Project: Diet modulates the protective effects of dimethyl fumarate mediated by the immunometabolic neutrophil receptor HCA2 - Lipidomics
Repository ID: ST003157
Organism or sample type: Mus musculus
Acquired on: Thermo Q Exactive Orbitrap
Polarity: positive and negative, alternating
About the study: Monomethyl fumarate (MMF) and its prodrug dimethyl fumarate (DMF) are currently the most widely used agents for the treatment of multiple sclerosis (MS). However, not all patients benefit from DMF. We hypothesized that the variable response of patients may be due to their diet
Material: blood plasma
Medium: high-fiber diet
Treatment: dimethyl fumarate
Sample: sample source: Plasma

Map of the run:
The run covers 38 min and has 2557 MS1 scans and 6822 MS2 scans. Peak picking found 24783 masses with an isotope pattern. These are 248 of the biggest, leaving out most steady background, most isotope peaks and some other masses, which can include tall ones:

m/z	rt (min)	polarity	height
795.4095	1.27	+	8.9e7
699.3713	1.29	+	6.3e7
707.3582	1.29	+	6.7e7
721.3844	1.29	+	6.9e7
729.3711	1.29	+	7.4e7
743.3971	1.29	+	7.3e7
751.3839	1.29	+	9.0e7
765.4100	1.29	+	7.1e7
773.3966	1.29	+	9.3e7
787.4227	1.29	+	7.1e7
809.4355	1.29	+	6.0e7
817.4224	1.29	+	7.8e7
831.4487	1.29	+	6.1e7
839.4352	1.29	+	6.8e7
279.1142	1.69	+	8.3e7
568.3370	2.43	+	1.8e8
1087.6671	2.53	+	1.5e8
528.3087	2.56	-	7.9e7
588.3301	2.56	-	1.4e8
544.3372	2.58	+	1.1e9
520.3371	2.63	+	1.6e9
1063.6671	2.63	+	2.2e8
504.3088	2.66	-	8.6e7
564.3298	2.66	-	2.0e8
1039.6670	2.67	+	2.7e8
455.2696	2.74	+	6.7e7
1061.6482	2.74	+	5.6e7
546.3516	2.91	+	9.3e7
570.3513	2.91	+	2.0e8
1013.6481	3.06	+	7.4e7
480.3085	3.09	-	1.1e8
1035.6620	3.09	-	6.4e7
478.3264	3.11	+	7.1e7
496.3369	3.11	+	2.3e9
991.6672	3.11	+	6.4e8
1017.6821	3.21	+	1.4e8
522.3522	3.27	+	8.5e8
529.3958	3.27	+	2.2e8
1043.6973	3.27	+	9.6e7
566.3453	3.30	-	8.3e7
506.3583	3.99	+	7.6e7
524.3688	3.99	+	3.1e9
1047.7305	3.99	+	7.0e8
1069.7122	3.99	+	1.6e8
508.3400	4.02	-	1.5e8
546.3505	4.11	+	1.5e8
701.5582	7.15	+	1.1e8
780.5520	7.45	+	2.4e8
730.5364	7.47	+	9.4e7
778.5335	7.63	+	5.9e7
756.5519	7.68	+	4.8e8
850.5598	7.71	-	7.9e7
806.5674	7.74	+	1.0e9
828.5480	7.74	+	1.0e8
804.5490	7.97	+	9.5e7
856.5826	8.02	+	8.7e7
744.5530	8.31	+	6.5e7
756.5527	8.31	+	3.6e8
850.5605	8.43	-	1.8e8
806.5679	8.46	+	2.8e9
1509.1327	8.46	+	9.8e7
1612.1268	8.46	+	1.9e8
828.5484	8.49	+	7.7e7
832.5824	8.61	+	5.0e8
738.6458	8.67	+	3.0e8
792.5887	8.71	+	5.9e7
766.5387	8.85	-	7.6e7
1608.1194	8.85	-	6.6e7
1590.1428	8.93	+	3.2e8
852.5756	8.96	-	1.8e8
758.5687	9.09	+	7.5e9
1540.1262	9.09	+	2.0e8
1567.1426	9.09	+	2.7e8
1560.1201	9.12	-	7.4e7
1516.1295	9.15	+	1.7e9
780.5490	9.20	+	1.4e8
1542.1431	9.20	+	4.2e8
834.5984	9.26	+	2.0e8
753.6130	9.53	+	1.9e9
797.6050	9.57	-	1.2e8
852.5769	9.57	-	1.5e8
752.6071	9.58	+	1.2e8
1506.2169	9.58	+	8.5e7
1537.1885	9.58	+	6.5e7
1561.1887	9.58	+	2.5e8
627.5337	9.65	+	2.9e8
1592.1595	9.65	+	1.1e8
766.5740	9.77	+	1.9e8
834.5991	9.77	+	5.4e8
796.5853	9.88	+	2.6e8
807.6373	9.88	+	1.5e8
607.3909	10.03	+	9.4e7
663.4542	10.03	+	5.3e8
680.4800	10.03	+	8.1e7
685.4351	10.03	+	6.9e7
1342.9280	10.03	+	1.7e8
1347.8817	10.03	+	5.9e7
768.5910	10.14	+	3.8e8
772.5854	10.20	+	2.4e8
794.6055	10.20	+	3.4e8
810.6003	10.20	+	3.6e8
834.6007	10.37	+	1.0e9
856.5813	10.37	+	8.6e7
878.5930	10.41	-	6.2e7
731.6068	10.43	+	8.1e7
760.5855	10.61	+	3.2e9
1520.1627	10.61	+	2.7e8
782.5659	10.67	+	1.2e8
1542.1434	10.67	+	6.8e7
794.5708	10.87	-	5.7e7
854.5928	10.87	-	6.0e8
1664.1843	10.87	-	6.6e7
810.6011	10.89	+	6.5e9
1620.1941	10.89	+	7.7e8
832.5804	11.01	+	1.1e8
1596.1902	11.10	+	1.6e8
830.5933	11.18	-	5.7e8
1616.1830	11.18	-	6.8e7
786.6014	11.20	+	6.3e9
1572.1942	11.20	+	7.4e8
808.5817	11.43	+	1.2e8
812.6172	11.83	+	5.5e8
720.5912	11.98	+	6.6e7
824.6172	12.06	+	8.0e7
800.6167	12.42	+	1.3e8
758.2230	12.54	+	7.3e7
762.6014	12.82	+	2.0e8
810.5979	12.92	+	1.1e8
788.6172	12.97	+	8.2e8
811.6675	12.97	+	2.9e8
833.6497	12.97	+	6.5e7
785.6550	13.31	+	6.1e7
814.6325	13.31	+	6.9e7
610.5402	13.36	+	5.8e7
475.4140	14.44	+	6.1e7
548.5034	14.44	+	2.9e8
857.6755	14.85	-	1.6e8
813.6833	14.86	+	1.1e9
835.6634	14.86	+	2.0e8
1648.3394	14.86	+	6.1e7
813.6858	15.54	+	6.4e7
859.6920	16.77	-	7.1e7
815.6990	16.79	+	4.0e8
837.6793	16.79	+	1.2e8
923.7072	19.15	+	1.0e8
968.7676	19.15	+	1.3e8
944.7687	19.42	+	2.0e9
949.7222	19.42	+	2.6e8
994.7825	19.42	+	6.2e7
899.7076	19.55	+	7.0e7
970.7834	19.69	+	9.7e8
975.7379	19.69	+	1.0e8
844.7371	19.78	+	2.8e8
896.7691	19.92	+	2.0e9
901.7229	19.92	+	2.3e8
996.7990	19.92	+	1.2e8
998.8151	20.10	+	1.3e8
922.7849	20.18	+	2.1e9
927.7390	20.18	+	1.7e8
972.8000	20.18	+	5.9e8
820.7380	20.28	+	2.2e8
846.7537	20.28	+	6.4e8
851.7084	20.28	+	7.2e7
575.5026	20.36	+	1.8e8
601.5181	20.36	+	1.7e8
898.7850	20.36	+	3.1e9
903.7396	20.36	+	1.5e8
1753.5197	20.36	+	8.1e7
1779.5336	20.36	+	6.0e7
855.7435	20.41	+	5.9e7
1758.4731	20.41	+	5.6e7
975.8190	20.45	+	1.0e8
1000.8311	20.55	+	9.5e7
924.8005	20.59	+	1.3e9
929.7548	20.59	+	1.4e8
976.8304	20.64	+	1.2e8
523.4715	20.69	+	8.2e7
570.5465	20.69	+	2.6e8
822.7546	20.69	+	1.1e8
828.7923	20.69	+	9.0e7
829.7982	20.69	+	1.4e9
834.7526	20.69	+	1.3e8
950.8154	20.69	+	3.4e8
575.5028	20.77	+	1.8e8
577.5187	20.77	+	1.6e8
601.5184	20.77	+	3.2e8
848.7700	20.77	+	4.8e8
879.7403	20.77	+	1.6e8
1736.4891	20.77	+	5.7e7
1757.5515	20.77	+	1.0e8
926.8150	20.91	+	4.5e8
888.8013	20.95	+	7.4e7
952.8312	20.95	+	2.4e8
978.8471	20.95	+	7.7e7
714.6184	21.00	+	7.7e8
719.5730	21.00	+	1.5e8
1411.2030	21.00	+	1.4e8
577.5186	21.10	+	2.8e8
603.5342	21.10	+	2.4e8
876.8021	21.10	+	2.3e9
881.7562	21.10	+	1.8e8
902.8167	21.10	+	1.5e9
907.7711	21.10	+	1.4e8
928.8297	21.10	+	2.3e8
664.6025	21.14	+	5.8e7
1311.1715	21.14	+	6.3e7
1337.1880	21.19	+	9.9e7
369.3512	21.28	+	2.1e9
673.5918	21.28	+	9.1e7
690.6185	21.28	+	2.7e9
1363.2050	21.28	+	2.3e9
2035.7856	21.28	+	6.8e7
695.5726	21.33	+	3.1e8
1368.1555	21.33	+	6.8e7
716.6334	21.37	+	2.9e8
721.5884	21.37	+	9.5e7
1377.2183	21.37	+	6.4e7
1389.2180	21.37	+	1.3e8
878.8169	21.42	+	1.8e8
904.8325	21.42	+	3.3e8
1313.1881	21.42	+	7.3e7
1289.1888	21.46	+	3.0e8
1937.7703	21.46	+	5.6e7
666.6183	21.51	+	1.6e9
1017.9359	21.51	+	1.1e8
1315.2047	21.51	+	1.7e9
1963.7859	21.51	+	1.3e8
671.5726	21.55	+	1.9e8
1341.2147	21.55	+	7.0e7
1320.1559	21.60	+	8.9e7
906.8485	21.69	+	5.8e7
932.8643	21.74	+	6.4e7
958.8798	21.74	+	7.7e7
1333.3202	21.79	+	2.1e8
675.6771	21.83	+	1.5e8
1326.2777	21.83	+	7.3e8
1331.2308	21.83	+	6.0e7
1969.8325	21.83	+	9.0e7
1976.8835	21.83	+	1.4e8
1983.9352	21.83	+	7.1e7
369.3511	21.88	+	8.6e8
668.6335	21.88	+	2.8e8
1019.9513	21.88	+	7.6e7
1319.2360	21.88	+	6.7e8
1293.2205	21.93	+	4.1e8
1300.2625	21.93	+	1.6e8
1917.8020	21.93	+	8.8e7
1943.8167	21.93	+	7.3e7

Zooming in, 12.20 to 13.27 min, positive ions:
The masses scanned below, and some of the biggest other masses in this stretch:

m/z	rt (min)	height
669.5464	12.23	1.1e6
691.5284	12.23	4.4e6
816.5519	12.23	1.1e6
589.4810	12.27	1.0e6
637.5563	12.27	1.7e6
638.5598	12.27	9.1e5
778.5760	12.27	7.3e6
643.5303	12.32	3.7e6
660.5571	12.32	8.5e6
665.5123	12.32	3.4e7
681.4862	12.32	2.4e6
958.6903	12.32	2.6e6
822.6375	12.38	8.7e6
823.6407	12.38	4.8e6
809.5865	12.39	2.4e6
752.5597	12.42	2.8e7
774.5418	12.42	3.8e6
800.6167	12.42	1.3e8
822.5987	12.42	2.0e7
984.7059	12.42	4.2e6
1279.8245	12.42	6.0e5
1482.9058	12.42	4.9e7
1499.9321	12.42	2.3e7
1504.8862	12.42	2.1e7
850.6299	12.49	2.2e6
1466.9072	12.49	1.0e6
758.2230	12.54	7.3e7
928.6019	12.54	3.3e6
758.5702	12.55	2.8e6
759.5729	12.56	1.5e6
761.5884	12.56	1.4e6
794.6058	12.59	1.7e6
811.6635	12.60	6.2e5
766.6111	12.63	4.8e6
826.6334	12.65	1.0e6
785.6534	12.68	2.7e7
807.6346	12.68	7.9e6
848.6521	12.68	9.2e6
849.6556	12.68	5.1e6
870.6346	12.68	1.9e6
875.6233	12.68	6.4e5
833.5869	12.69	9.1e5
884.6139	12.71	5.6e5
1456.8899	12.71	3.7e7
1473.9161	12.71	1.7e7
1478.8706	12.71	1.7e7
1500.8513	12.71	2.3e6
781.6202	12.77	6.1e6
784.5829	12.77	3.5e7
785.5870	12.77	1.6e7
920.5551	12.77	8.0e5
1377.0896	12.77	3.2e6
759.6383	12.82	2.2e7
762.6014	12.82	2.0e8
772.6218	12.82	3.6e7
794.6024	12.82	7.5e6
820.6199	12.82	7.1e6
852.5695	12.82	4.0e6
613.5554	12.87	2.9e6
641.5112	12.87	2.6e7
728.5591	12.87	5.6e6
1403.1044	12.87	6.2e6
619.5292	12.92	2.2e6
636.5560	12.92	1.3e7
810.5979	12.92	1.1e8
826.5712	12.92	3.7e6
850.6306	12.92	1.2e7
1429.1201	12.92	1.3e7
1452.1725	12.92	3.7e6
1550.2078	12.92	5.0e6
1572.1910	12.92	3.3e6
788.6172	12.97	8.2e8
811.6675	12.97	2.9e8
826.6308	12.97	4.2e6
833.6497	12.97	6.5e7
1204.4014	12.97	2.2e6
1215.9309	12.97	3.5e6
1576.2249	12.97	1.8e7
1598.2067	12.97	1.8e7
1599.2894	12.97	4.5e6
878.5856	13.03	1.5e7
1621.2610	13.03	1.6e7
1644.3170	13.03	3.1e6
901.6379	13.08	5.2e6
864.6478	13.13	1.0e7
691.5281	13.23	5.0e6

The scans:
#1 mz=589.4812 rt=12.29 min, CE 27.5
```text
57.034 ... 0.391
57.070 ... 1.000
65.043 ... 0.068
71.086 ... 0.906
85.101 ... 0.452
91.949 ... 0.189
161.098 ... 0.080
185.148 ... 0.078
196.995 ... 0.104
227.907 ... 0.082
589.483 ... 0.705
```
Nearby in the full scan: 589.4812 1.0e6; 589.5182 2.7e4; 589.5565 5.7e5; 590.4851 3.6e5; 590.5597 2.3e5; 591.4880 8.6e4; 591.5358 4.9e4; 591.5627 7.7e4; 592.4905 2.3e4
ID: Tentative formulas, best first: C37H65O5+, score 0.75. The first would be C37H64O5 as [M+H]+. Assuming C37H65O5+: assigned product ions: 161.098 C11H13O+, 85.101 C6H13+, 71.086 C5H11+, 57.070 C4H9+, 57.034 C3H5O+.

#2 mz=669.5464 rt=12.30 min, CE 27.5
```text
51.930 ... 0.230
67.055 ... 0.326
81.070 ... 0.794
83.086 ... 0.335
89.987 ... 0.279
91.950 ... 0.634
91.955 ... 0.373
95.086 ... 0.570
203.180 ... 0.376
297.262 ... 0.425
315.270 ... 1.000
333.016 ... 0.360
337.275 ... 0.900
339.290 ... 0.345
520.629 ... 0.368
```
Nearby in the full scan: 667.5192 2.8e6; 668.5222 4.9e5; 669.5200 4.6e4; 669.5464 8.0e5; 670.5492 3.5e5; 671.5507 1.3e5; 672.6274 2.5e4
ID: Tentative composition C43H73O5+.
Peaks:
67.055 C5H7+
81.070 C6H9+
83.086 C6H11+
95.086 C7H11+
203.180 C15H23+
315.270 C22H35O+
337.275 C21H37O3+
339.290 C21H39O3+

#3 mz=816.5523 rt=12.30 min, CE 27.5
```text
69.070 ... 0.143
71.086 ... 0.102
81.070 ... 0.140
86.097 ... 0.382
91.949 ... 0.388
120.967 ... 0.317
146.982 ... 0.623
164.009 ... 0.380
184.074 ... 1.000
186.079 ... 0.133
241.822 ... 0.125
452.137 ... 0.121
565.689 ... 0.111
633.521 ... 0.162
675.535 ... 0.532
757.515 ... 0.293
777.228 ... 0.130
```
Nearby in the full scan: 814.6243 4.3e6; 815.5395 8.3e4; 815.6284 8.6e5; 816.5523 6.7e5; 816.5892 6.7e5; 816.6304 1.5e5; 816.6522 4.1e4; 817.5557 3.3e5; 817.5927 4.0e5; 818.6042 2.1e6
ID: Tentative composition C45H80NNaO8P+. The spectrum may be mixed.
Peaks:
69.070 C5H9+
71.086 C5H11+
81.070 C6H9+
86.097 C5H12N+
146.982 C2H5NaO4P+
164.009 C2H8NNaO4P+

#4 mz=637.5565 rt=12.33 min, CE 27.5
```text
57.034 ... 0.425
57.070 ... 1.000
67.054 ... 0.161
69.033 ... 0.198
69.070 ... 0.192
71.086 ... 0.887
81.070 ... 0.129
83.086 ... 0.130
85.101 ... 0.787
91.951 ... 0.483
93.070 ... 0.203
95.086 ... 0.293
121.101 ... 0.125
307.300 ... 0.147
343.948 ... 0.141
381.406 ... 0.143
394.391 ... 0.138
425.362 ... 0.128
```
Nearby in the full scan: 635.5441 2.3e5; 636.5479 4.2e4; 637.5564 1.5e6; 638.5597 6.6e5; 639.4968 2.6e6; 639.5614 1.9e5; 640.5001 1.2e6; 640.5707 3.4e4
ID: Small ions: 121.101 C9H13+, 95.086 C7H11+, 93.070 C7H9+, 85.101 C6H13+, 83.086 C6H11+, 81.070 C6H9+, 71.086 C5H11+, 69.070 C5H9+, 67.054 C5H7+, 57.070 C4H9+, 57.034 C3H5O+.

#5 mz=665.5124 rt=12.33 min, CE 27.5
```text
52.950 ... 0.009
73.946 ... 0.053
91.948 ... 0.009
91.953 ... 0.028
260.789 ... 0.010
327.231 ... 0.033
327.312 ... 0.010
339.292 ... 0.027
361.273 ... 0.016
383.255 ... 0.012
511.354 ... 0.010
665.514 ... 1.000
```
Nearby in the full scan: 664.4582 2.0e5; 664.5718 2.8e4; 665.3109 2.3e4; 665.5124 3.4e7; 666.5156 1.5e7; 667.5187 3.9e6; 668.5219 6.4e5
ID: Composition C41H70NaO5+; not identified further. Another ion of the same compound would help confirm this.

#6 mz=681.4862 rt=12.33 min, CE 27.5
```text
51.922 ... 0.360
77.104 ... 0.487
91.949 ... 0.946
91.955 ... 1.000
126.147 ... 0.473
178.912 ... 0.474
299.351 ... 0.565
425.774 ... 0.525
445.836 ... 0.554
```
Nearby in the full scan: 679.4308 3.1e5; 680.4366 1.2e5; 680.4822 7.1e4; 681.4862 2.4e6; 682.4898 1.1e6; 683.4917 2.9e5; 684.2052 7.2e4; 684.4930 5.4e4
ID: Appears at about the same time as scan 5, and together they fit one molecule, C41H70O5, as [M+Na]+ there and [M+K]+ here. That would make the ion C41H70KO5+.

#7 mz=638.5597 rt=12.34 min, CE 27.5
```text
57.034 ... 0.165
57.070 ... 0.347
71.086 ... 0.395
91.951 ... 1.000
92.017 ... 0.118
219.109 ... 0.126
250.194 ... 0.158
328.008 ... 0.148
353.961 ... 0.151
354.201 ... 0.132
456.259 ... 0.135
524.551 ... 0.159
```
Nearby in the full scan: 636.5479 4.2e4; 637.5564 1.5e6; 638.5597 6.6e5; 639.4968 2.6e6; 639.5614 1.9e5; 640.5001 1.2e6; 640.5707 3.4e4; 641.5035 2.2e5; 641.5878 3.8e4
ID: Small ions: 71.086 C5H11+, 57.070 C4H9+, 57.034 C3H5O+.

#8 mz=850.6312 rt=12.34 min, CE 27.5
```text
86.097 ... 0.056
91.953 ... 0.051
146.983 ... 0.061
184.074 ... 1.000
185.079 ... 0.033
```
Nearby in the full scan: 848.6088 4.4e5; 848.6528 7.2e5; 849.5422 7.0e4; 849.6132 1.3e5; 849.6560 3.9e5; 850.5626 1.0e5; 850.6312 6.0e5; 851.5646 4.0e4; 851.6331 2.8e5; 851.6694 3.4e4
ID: Tentative composition C49H89NO8P+.
Peaks:
86.097 C5H12N+
184.074 C5H15NO4P+

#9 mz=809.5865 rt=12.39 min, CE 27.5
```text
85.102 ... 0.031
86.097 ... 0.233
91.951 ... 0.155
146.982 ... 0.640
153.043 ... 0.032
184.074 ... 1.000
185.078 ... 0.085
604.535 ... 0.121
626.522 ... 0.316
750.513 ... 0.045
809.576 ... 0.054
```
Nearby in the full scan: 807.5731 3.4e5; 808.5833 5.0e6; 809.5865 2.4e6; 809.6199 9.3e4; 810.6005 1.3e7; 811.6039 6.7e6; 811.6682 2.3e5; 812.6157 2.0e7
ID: Tentative composition C44H84NNaO8P+. The selected precursor is its M+1 isotope peak.

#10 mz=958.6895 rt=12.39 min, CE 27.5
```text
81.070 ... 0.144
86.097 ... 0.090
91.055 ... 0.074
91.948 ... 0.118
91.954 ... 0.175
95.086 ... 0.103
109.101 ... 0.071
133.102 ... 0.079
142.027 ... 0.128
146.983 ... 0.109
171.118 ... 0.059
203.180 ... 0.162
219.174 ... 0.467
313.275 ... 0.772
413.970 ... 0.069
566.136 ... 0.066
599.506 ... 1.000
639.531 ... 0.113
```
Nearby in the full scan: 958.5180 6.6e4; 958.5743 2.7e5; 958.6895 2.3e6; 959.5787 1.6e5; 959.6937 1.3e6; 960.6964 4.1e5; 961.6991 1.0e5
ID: Small ions: 171.118 C13H15+, 133.102 C10H13+, 109.101 C8H13+, 95.086 C7H11+, 91.055 C7H7+, 86.097 C5H12N+, 81.070 C6H9+.

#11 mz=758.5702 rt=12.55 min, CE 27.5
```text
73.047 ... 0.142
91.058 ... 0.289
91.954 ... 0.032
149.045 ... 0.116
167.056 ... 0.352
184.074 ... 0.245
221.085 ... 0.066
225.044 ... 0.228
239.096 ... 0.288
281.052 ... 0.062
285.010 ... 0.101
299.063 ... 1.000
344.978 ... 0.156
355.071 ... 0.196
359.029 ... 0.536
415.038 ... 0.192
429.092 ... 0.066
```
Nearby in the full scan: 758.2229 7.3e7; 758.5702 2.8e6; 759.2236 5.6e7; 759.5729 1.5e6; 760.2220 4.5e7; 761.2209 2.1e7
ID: Likely siloxane background ion. The spectrum may be mixed.

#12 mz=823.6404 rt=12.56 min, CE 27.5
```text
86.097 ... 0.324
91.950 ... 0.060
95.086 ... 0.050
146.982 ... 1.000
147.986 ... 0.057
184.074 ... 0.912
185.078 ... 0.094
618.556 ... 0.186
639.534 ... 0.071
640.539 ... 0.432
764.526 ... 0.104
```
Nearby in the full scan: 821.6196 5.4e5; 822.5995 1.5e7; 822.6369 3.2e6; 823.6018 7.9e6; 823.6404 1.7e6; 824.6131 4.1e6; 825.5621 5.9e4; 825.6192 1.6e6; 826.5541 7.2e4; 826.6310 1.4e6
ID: Tentative composition C48H89NO7P+. The selected precursor is its M+1 isotope peak. The spectrum may be mixed.

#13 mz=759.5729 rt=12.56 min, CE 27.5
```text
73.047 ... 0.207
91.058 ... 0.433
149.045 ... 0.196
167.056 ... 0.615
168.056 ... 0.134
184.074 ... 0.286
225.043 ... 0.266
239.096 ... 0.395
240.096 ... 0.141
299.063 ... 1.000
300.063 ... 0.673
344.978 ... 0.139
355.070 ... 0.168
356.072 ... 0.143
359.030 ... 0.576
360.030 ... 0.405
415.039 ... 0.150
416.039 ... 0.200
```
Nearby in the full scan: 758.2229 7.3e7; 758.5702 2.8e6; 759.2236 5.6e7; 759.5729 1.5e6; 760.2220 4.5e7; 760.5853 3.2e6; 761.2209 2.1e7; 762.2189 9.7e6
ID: Likely siloxane background ion. The spectrum may be mixed.

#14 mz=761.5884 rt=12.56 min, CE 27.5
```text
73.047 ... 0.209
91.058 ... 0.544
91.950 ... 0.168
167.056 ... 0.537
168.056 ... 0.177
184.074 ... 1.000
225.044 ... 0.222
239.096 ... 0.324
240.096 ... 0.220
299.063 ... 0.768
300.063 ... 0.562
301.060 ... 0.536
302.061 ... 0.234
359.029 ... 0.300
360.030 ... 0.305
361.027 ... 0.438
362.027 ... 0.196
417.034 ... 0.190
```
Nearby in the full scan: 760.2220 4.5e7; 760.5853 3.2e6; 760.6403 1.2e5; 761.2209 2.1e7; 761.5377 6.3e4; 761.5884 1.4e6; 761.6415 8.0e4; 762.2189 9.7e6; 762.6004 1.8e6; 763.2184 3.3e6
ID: Composition C42H83NO8P+; not identified further. The selected precursor is its M+1 isotope peak. The spectrum may be mixed.

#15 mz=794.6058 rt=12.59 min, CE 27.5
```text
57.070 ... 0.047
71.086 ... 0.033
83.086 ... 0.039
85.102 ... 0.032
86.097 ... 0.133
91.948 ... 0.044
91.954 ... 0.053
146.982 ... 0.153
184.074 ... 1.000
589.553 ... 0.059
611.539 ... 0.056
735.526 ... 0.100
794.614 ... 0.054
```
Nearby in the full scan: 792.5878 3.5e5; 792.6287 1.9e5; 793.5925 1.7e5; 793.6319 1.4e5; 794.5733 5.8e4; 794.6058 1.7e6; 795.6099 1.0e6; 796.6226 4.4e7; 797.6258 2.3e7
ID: C46H85NO7P+; most likely C46H84NO7P as [M+H]+. No structure assigned. This scan alone may not settle the call.
Peaks:
57.070 C4H9+
86.097 C5H12N+
184.074 C5H15NO4P+
611.539 C41H71O3+
794.614 C46H85NO7P+ (precursor)

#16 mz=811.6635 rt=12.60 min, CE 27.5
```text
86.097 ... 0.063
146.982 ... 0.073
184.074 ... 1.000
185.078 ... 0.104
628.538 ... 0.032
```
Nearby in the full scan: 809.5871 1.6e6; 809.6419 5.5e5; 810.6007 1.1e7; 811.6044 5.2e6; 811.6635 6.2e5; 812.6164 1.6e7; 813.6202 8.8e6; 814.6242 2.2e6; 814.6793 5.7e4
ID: Probably SM 42:3;O2, C47H91N2O6P, as [M+H]+. This scan alone may not settle the call. The spectrum may be mixed.
Peaks:
86.097 C5H12N+
184.074 C5H15NO4P+

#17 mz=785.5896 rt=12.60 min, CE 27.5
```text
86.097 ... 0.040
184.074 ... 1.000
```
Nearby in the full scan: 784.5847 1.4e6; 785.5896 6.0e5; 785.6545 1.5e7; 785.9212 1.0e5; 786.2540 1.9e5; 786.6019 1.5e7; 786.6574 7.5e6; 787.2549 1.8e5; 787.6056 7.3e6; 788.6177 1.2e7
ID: Tentative composition C42H84NNaO8P+. The selected precursor is its M+1 isotope peak. The spectrum may be mixed.

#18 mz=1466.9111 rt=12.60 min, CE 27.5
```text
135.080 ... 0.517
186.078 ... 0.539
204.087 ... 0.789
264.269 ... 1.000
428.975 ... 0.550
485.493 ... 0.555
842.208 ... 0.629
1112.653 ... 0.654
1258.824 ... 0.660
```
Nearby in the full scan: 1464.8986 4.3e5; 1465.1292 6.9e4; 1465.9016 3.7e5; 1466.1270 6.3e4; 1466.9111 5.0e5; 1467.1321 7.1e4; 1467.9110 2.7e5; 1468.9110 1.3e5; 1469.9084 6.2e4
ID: Tentative composition C73H132N3O26+.
Candidates for C73H131N3O26 [M+H]+, with the chance of each:
0.43 GM2 d18:1/24:1, CCCCCCCCC=CCCCCCCCCCCCCCC(=O)NC(COC1OC(CO)C(OC2OC(CO)C(OC3OC(CO)C(O)C(O)C3NC(C)=O)C(OC3(C(=O)O)CC(O)C(NC(C)=O)C(C(O)C(O)CO)O3)C2O)C(O)C1O)C(O)C=CCCCCCCCCCCCCC
0.57 other
Peaks:
135.080 C7H9N3+•
186.078 C8H12NO4+
204.087 C8H14NO5+
264.269 C18H34N+
485.493 C31H65O3+

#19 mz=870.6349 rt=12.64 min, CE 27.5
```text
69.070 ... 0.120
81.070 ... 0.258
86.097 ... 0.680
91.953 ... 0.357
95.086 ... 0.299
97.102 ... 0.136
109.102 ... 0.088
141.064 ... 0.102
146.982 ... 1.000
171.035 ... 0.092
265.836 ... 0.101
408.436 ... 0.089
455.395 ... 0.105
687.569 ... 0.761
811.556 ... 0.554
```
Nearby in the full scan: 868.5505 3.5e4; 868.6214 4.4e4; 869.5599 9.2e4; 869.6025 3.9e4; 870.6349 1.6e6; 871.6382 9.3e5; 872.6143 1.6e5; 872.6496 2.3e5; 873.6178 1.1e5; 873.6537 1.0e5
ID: A weak lead: PC O-42:6, C50H90NO7P, [M+Na]+.
Peaks:
69.070 C5H9+
81.070 C6H9+
86.097 C5H12N+
95.086 C7H11+
97.102 C7H13+
109.102 C8H13+
146.982 C2H5NaO4P+

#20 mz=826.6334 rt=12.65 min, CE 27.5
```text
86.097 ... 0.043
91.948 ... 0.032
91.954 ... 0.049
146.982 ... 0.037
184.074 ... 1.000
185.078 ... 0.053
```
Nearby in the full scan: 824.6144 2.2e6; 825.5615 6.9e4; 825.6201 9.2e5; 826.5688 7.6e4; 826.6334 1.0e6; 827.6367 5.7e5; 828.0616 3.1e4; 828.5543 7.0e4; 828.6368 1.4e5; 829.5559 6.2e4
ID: C47H89NO8P+; most likely C47H88NO8P as [M+H]+. No structure assigned. Class: Glycerophospholipids. This scan alone may not settle the call.
Peaks:
86.097 C5H12N+
184.074 C5H15NO4P+

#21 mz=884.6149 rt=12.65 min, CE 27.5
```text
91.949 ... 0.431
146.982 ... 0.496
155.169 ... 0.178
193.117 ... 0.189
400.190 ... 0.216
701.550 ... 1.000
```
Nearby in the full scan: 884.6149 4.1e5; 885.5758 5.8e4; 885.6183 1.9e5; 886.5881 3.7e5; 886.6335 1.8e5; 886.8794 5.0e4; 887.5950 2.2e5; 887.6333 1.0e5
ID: C50H88NNaO8P+; most likely C50H88NO8P as [M+Na]+. No structure assigned. Class: Glycerophospholipids. This scan alone may not settle the call.
Peaks:
146.982 C2H5NaO4P+

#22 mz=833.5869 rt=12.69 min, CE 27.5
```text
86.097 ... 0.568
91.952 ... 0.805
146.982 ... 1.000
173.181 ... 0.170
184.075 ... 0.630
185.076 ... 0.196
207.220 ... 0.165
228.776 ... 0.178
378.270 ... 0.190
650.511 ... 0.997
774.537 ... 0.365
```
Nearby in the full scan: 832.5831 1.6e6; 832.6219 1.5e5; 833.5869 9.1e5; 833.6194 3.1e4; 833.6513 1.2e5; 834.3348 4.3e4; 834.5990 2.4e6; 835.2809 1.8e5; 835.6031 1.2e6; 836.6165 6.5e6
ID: Tentative composition C48H83NO8P+. The selected precursor is its M+1 isotope peak.

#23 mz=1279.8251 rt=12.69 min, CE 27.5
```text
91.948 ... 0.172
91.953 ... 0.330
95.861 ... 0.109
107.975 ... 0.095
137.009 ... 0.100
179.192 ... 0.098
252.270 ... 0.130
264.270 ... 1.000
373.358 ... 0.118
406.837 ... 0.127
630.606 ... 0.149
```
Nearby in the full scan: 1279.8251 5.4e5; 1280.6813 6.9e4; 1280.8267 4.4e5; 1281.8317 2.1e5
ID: Tentative composition C65H119N2O22+. This scan alone may not settle the call.
Peaks:
137.009 C3H5O6+
252.270 C17H34N+
264.270 C18H34N+
373.358 C25H45N2+

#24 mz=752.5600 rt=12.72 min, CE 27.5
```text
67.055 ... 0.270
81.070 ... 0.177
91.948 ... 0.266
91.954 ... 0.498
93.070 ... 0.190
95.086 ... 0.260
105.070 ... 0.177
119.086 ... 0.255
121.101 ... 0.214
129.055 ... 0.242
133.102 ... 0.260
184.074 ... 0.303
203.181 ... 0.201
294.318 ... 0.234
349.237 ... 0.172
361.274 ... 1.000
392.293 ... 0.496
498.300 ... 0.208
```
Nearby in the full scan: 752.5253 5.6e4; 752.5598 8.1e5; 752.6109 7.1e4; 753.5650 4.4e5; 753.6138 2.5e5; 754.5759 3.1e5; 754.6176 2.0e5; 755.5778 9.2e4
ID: Composition C43H79NO7P+; not identified further. Class: Glycerophospholipids.
Peaks:
67.055 C5H7+
81.070 C6H9+
93.070 C7H9+
95.086 C7H11+
105.070 C8H9+
119.086 C9H11+
121.101 C9H13+
129.055 C6H9O3+
133.102 C10H13+
184.074 C5H15NO4P+
203.181 C15H23+
294.318 C20H40N+
349.237 C21H33O4+
361.274 C23H37O3+
498.300 C26H45NO6P+

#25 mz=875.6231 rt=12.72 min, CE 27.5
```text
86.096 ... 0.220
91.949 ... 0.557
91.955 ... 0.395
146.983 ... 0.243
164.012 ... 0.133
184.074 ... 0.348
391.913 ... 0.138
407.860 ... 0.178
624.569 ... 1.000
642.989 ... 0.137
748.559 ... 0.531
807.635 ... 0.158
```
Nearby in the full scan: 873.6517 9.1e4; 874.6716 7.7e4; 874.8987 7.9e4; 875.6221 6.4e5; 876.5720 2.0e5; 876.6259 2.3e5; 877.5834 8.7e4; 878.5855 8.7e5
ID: Tentative composition C48H89N2NaO8P+. Another ion of the same compound would help confirm this.
Peaks:
86.096 C5H12N+
146.983 C2H5NaO4P+

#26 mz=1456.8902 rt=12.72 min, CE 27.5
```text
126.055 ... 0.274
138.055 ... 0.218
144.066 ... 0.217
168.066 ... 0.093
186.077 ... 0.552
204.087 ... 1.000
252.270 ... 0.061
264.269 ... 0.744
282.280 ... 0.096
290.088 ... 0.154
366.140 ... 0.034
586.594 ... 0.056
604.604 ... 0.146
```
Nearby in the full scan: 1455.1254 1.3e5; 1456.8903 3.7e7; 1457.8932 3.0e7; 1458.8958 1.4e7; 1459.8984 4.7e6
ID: C71H130N3O27+; most likely C71H129N3O27 as [M+H]+. No structure assigned. Class: Sphingolipids.
Candidates for C71H129N3O27 [M+H]+, with the chance of each:
0.46 CCCCCCCCCCCCCC=CC(O)C(COC1OC(CO)C(OC2OC(CO)C(OC3OC(CO)C(O)C(O)C3NC(C)=O)C(OC3(C(=O)O)CC(O)C(NC(=O)CO)C(C(O)C(O)CO)O3)C2O)C(O)C1O)NC(=O)CCCCCCCCCCCCCCCCCCCCC
0.54 other
Peaks:
126.055 C6H8NO2+
138.055 C7H8NO2+
144.066 C6H10NO3+
168.066 C8H10NO3+
186.077 C8H12NO4+
204.087 C8H14NO5+
252.270 C17H34N+
264.269 C18H34N+
282.280 C18H36NO+
290.088 C11H16NO8+

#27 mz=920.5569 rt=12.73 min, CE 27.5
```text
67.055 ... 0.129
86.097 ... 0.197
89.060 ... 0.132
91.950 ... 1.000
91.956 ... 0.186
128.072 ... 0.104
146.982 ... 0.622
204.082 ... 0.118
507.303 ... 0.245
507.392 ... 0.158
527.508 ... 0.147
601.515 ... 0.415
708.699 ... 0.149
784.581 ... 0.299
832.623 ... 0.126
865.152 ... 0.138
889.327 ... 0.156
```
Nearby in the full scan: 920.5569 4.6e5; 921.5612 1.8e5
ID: Small ions: 128.072 C6H10NO2+, 89.060 C4H9O2+, 86.097 C5H12N+, 67.055 C5H7+.

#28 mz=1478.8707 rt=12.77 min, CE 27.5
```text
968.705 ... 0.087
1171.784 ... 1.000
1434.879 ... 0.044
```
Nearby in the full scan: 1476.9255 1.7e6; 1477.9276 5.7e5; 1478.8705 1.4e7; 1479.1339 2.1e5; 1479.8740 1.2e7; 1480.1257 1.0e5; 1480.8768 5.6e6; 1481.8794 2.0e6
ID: Comes out with scan 26, and the two masses fit one molecule, C71H129N3O27, as [M+H]+ there and [M+Na]+ here. So this ion is probably C71H129N3NaO27+.
Candidates for C71H129N3O27 [M+Na]+, with the chance of each:
0.46 CCCCCCCCCCCCCC=CC(O)C(COC1OC(CO)C(OC2OC(CO)C(OC3OC(CO)C(O)C(O)C3NC(C)=O)C(OC3(C(=O)O)CC(O)C(NC(=O)CO)C(C(O)C(O)CO)O3)C2O)C(O)C1O)NC(=O)CCCCCCCCCCCCCCCCCCCCC
0.54 other

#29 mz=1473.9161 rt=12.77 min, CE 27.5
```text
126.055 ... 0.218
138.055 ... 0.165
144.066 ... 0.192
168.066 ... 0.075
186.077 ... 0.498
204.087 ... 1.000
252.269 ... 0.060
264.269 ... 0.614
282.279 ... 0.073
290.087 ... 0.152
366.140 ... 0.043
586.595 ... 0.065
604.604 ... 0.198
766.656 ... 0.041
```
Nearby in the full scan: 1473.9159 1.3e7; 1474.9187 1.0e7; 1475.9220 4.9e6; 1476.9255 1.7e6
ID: Comes out with scan 26, and the two masses fit one molecule, C71H129N3O27, as [M+H]+ there and [M+NH4]+ here. So this ion is probably C71H133N4O27+.
Peaks:
126.055 C6H8NO2+
138.055 C7H8NO2+
144.066 C6H10NO3+
168.066 C8H10NO3+
186.077 C8H12NO4+
204.087 C8H14NO5+
252.269 C17H34N+
264.269 C18H34N+
282.279 C18H36NO+
290.087 C11H16NO8+
366.140 C14H24NO10+

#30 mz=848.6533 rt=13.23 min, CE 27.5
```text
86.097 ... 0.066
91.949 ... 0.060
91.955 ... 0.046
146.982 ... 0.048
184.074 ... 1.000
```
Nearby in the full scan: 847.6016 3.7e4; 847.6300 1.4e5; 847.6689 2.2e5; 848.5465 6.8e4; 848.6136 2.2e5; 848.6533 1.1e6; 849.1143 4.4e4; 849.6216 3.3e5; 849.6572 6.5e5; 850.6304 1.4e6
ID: This mass peaks at the same time as that of scan 19, and the two masses fit one molecule, C50H90NO7P, as [M+Na]+ there and [M+H]+ here. So this ion is probably C50H91NO7P+.
Peaks:
86.097 C5H12N+
184.074 C5H15NO4P+

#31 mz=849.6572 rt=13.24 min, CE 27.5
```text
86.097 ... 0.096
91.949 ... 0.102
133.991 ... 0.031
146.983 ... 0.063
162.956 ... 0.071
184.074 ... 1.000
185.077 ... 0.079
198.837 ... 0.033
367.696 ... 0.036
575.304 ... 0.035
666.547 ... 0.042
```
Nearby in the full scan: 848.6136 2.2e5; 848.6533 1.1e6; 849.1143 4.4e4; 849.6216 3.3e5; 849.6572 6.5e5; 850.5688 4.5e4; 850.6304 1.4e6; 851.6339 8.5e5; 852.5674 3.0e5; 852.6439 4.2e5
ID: Probably PC O-42:6, C50H90NO7P, as [M+H]+. The selected precursor is its M+1 isotope peak.

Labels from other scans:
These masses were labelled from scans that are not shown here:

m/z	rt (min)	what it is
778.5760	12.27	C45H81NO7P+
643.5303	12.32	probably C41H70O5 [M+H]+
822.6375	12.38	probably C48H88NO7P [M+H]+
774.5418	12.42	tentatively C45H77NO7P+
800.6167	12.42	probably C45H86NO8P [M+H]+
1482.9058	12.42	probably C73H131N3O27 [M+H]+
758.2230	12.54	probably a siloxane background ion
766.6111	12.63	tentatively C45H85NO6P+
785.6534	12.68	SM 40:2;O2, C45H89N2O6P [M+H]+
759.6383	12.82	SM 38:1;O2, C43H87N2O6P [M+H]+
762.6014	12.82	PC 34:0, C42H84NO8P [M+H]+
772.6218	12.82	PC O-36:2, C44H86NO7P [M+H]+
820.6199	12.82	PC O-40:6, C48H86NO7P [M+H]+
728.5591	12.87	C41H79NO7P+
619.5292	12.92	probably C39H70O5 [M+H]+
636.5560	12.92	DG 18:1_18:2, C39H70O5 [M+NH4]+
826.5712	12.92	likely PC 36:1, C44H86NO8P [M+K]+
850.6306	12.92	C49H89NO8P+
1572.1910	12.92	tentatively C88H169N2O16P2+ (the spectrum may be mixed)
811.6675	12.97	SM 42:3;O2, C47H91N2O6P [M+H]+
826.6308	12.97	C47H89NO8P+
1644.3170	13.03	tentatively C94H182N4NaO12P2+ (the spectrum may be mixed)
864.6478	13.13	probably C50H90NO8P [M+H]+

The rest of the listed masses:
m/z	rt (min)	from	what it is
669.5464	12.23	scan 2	tentatively C43H73O5+
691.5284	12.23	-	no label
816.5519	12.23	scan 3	tentatively C45H80NNaO8P+ (the spectrum may be mixed)
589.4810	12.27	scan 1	no label
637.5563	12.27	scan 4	no label
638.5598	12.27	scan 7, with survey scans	probably an isotope peak of 637.5563
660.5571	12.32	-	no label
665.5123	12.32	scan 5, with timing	probably [M+Na]+ of the molecule that gives 643.5303 (C41H70O5)
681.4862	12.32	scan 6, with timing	probably [M+K]+ of the molecule that gives 643.5303 (C41H70O5)
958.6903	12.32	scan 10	no label
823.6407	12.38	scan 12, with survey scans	probably an isotope peak of 822.6375
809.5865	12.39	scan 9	perhaps an isotope peak of C44H84NNaO8P+
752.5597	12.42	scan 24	C43H79NO7P+
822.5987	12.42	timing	probably [M+Na]+ of the molecule that gives 800.6167 (C45H86NO8P)
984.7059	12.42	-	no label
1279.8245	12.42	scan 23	tentatively C65H119N2O22+
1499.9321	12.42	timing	probably [M+NH4]+ of the molecule that gives 1482.9058 (C73H131N3O27)
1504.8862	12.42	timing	probably [M+Na]+ of the molecule that gives 1482.9058 (C73H131N3O27)
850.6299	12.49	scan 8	tentatively C49H89NO8P+
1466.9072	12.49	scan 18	tentatively C73H132N3O26+
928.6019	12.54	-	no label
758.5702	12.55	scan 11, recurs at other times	probably a siloxane background ion (perhaps background, or a peak's tail)
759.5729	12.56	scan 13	probably a siloxane background ion
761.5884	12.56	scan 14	perhaps an isotope peak of C42H83NO8P+
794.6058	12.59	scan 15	probably C46H84NO7P [M+H]+
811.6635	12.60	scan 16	likely SM 42:3;O2, C47H91N2O6P [M+H]+ (the spectrum may be mixed)
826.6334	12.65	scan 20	probably C47H88NO8P [M+H]+
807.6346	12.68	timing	probably [M+Na]+ of the molecule that gives 785.6534 (SM 40:2;O2)
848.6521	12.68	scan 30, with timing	probably [M+H]+ of the molecule that gives 870.6346 (tentatively PC O-42:6)
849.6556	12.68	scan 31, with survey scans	probably an isotope peak of 848.6521
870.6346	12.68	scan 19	tentatively PC O-42:6, C50H90NO7P [M+Na]+
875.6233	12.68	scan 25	tentatively C48H89N2NaO8P+
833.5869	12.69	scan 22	perhaps an isotope peak of C48H83NO8P+
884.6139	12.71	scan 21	probably C50H88NO8P [M+Na]+
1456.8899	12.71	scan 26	probably C71H129N3O27 [M+H]+
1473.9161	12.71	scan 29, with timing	probably [M+NH4]+ of the molecule that gives 1456.8899 (C71H129N3O27)
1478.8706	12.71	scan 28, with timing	probably [M+Na]+ of the molecule that gives 1456.8899 (C71H129N3O27)
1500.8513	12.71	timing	probably [M+2Na-H]+ of the molecule that gives 1456.8899 (C71H129N3O27)
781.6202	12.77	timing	probably [M+Na]+ of the molecule that gives 759.6383 (SM 38:1;O2)
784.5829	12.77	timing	probably [M+Na]+ of the molecule that gives 762.6014 (PC 34:0)
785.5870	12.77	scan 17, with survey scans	probably an isotope peak of 784.5829
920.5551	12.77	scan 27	no label
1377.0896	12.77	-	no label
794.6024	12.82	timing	probably [M+Na]+ of the molecule that gives 772.6218 (PC O-36:2)
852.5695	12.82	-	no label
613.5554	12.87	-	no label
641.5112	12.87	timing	probably [M+Na]+ of the molecule that gives 636.5560 (DG 18:1_18:2)
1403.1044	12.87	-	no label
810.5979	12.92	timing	probably [M+Na]+ of the molecule that gives 826.5712 (likely PC 36:1)
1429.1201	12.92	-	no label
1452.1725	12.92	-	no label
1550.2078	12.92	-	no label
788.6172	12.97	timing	probably [M+H]+ of the molecule that gives 826.5712 (likely PC 36:1)
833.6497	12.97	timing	probably [M+Na]+ of the molecule that gives 811.6675 (SM 42:3;O2)
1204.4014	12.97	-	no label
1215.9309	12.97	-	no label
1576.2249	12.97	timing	probably [2M+H]+ of the molecule that gives 826.5712 (likely PC 36:1)
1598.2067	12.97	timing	probably [2M+Na]+ of the molecule that gives 826.5712 (likely PC 36:1)
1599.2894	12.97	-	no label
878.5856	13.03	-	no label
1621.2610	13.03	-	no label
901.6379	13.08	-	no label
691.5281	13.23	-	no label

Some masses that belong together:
- At 12.32 min, 3 masses probably come from one molecule, C41H70O5: 643.5303 [M+H]+, 665.5123 [M+Na]+ and 681.4862 [M+K]+.
- At 12.42 min, 2 masses probably come from one molecule, C45H86NO8P: 800.6167 [M+H]+ and 822.5987 [M+Na]+.
- At 12.42 min, 3 masses probably come from one molecule, C73H131N3O27: 1482.9058 [M+H]+, 1504.8862 [M+Na]+ and 1499.9321 [M+NH4]+.
- At 12.68 min, 2 masses probably come from one molecule, SM 40:2;O2 (C45H89N2O6P): 785.6534 [M+H]+ and 807.6346 [M+Na]+.
- At 12.68 min, 2 masses probably come from one molecule, tentatively PC O-42:6 (C50H90NO7P): 870.6346 [M+Na]+ and 848.6521 [M+H]+.
- At 12.71 min, 4 masses probably come from one molecule, C71H129N3O27: 1456.8899 [M+H]+, 1478.8706 [M+Na]+, 1473.9161 [M+NH4]+ and 1500.8513 [M+2Na-H]+.
- At 12.82 min, 2 masses probably come from one molecule, PC 34:0 (C42H84NO8P): 762.6014 [M+H]+ and 784.5829 [M+Na]+.
- At 12.82 min, 2 masses probably come from one molecule, PC O-36:2 (C44H86NO7P): 772.6218 [M+H]+ and 794.6024 [M+Na]+.
- At 12.82 min, 2 masses probably come from one molecule, SM 38:1;O2 (C43H87N2O6P): 759.6383 [M+H]+ and 781.6202 [M+Na]+.
- At 12.92 min, 2 masses probably come from one molecule, DG 18:1_18:2 (C39H70O5): 636.5560 [M+NH4]+ and 641.5112 [M+Na]+.
- At 12.92 min, 5 masses probably come from one molecule, likely PC 36:1 (C44H86NO8P): 826.5712 [M+K]+, 788.6172 [M+H]+, 810.5979 [M+Na]+, 1576.2249 [2M+H]+ and 1598.2067 [2M+Na]+.
- At 12.97 min, 2 masses probably come from one molecule, SM 42:3;O2 (C47H91N2O6P): 811.6675 [M+H]+ and 833.6497 [M+Na]+.